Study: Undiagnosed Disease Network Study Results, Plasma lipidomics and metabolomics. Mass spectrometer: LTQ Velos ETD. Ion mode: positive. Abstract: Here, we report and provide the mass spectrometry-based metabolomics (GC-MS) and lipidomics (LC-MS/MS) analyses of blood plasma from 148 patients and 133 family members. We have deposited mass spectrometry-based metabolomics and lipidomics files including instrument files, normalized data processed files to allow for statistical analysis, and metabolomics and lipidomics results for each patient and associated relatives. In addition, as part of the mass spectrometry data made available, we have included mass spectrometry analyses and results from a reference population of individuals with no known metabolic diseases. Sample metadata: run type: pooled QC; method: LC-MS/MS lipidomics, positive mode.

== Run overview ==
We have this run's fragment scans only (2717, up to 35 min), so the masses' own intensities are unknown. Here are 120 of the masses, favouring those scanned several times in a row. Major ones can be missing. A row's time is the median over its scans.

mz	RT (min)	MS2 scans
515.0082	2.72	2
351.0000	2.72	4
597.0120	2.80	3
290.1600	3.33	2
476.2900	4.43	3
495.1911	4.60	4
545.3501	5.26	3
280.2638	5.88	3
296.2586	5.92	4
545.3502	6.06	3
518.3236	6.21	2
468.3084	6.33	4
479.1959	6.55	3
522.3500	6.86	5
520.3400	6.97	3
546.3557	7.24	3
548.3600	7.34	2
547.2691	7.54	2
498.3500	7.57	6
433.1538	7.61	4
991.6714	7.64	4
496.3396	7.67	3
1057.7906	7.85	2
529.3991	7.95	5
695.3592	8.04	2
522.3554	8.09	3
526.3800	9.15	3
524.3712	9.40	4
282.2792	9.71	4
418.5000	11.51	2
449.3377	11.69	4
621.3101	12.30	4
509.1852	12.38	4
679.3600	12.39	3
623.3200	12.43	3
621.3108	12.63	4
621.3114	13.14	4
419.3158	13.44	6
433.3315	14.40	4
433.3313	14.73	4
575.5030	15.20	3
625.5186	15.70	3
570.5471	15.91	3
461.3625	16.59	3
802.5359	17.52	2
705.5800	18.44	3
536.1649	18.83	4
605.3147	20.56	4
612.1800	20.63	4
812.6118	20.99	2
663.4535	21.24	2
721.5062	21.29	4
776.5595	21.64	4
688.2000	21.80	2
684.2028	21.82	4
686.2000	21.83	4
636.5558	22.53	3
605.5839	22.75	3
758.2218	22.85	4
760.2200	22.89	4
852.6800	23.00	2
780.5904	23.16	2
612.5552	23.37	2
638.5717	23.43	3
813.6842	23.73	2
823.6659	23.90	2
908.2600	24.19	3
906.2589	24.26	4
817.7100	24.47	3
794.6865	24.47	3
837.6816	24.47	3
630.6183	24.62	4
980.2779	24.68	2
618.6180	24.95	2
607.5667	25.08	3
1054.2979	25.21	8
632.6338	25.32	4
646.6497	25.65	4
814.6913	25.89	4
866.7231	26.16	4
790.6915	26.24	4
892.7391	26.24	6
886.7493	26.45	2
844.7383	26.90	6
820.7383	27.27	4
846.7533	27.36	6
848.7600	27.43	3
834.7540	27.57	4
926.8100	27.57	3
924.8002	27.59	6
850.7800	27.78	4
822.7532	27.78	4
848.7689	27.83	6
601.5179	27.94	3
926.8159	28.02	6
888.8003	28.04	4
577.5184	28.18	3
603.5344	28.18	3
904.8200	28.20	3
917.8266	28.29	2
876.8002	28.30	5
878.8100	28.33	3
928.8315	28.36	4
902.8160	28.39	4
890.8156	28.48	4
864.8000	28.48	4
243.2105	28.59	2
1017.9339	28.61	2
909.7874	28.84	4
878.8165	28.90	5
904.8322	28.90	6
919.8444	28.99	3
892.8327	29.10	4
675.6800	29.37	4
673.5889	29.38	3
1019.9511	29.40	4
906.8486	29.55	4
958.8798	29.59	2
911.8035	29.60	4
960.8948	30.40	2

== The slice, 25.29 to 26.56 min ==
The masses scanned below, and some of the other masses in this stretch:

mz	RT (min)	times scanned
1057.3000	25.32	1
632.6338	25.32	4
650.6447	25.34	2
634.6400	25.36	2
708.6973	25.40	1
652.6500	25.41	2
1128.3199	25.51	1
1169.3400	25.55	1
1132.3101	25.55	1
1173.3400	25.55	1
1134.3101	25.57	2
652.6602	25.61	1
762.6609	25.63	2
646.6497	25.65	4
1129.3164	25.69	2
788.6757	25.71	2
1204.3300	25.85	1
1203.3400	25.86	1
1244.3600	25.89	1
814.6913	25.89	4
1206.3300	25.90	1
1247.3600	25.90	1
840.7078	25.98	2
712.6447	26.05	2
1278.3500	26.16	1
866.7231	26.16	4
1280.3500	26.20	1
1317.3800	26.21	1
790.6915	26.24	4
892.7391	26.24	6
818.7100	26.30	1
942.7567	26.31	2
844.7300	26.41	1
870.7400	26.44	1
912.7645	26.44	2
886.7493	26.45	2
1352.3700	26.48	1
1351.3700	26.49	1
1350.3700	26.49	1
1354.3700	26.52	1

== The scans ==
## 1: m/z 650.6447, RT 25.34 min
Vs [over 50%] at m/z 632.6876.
The ion is C42H84NO3+. This scan alone may not settle the call. Some main peaks are unassigned, so the spectrum may be mixed.

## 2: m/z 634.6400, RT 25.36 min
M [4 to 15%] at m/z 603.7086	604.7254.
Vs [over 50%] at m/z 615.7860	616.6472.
Ion formula probably C42H82NO2+. The selected precursor is its M+2 isotope peak.

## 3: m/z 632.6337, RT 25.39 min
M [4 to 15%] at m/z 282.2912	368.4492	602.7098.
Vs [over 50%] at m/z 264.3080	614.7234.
Likely inorganic or metal-containing ion. Confidence 0.80.

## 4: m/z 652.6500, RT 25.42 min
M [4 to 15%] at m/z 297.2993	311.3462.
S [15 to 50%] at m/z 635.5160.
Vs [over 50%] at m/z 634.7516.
Ion formula probably C42H84NO3+. The selected precursor is its M+2 isotope peak.

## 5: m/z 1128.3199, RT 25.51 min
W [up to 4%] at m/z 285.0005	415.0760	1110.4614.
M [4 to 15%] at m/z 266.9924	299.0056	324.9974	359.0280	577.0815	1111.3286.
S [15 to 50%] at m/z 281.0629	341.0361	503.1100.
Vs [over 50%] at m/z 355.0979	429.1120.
Likely siloxane background ion. This scan alone may not settle the call. Confidence 0.93.

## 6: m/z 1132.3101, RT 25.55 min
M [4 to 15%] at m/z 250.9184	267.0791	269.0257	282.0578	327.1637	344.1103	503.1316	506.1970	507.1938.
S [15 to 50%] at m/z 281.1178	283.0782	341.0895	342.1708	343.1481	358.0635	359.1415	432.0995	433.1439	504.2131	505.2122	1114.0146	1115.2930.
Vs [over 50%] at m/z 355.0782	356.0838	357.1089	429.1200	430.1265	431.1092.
Likely siloxane background ion. This scan alone may not settle the call. Confidence 0.93.

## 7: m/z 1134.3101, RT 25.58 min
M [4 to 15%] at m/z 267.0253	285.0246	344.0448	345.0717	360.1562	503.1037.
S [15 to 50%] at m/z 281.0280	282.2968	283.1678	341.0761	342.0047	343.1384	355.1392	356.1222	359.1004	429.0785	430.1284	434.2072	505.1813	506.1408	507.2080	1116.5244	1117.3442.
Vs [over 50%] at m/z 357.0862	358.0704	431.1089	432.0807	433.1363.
Likely siloxane background ion. This scan alone may not settle the call. Confidence 0.93.

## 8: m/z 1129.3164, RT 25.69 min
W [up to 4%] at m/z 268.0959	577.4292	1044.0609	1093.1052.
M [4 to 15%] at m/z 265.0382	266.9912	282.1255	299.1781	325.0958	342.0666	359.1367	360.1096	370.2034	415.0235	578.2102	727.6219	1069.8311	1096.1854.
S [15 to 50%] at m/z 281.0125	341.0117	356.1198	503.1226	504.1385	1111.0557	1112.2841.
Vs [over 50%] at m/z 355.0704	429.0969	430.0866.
Likely siloxane background ion. This scan alone may not settle the call. Confidence 0.93.

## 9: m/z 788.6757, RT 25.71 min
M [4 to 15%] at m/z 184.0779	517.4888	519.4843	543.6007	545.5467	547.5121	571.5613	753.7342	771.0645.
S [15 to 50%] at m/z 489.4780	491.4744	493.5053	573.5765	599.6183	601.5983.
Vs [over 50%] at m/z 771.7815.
The ion is C49H90NO6+. This scan alone may not settle the call.

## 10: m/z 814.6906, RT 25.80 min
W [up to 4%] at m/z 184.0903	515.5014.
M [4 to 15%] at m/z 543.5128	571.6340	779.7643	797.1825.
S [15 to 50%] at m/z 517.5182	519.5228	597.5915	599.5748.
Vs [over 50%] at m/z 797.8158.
Ion formula probably C51H92NO6+. This scan alone may not settle the call. Some main peaks are unassigned, so the spectrum may be mixed.

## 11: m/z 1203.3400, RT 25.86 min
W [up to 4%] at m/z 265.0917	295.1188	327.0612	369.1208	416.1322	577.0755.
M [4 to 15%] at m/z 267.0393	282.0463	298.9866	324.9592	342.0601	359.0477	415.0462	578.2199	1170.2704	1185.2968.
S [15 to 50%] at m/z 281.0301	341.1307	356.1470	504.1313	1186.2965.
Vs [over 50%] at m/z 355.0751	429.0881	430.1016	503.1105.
Likely siloxane background ion. This scan alone may not settle the call. Confidence 0.93.

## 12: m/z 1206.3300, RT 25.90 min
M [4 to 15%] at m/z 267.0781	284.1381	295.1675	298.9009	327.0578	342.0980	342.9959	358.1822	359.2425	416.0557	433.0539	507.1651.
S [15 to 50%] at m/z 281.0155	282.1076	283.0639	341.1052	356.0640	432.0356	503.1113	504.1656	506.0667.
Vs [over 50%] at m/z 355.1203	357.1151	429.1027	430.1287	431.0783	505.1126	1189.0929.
Likely siloxane background ion. This scan alone may not settle the call. Confidence 0.93.

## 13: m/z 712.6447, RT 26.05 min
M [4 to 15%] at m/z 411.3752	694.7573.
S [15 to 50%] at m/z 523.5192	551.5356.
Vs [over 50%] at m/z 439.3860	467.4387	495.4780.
Ion formula probably C43H86NO6+.

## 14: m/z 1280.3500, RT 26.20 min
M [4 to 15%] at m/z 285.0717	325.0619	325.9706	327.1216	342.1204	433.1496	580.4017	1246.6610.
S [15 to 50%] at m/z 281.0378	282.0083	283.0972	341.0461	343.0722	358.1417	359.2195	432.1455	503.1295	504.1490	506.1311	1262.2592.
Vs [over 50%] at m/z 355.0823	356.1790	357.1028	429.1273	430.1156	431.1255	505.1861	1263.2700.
Likely siloxane background ion. This scan alone may not settle the call. Confidence 0.93.

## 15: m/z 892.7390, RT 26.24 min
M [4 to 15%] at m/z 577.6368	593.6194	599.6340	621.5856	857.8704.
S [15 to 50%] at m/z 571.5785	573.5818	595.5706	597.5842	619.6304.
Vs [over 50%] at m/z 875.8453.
Ion formula probably C57H98NO6+. This scan alone may not settle the call.

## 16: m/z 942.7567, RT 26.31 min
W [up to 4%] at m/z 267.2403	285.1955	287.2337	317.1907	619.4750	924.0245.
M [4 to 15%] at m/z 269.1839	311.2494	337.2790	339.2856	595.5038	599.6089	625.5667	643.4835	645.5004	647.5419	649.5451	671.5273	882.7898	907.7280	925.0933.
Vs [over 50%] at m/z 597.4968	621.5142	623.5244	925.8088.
Ion formula probably C61H100NO6+. Confidence 0.89. Likely class: Glycerolipids. This scan alone may not settle the call.
Peak assignments: m/z 621.5142 C41H67NO3+•; m/z 623.5244 C38H71O6+; m/z 647.5419 C44H71O3+

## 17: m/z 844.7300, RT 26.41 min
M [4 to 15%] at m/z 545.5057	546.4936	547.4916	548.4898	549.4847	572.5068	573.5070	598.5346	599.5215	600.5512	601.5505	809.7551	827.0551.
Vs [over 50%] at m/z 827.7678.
The ion is C53H96NO6+. The selected precursor is its M+2 isotope peak.

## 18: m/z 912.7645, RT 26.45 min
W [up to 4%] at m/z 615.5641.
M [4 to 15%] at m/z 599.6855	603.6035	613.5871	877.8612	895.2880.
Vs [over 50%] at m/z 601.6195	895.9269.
Ion formula probably C57H102NO7+. This scan alone may not settle the call.

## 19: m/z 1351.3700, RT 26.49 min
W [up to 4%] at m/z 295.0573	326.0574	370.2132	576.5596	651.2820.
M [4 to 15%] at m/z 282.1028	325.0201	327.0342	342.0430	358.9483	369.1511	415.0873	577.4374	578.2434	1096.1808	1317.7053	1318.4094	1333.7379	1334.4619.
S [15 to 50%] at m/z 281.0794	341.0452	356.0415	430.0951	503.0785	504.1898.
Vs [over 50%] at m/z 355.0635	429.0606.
Likely siloxane background ion. This scan alone may not settle the call. Confidence 0.93.

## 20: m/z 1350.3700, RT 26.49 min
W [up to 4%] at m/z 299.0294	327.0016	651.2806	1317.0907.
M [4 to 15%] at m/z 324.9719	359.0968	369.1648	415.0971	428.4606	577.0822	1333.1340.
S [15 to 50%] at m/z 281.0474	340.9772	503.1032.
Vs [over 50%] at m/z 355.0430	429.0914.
Likely siloxane background ion. This scan alone may not settle the call. Confidence 0.93.

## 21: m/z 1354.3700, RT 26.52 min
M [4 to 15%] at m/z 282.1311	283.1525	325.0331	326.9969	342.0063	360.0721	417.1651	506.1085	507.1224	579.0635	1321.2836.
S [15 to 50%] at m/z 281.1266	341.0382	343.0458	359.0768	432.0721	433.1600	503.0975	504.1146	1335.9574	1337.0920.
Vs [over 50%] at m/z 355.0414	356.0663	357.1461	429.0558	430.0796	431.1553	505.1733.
Likely siloxane background ion. This scan alone may not settle the call. Confidence 0.93.

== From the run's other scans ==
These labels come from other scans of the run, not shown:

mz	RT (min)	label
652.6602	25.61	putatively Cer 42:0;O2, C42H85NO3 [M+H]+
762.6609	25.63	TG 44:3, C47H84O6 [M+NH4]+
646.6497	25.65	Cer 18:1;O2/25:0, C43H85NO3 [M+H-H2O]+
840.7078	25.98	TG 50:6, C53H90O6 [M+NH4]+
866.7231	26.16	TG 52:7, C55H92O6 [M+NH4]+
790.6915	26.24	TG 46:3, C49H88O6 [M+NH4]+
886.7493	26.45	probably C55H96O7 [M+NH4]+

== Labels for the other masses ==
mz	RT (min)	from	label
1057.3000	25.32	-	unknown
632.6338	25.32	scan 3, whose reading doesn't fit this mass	unknown
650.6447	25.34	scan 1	probably C42H84NO3+ (the spectrum may be mixed)
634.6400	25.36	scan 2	perhaps an isotope peak of C42H82NO2+
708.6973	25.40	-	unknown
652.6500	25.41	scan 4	perhaps an isotope peak of C42H84NO3+
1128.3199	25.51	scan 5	probably a siloxane background ion
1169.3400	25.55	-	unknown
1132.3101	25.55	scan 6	probably a siloxane background ion
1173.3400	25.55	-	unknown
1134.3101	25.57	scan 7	probably a siloxane background ion
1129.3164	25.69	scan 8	probably a siloxane background ion
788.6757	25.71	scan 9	probably C49H90NO6+
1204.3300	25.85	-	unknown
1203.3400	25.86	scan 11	probably a siloxane background ion
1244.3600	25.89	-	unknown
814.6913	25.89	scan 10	tentatively C51H92NO6+ (the spectrum may be mixed)
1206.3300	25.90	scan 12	probably a siloxane background ion
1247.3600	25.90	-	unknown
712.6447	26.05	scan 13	tentatively C43H86NO6+
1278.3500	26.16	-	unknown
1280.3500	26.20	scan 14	probably a siloxane background ion
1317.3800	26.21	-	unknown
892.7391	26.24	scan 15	tentatively C57H98NO6+
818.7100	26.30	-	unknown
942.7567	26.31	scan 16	tentatively C61H100NO6+
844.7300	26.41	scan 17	perhaps an isotope peak of C53H96NO6+
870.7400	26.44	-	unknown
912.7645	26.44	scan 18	tentatively C57H102NO7+
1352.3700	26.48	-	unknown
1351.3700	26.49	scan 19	probably a siloxane background ion
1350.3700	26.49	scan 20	probably a siloxane background ion
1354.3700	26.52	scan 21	probably a siloxane background ion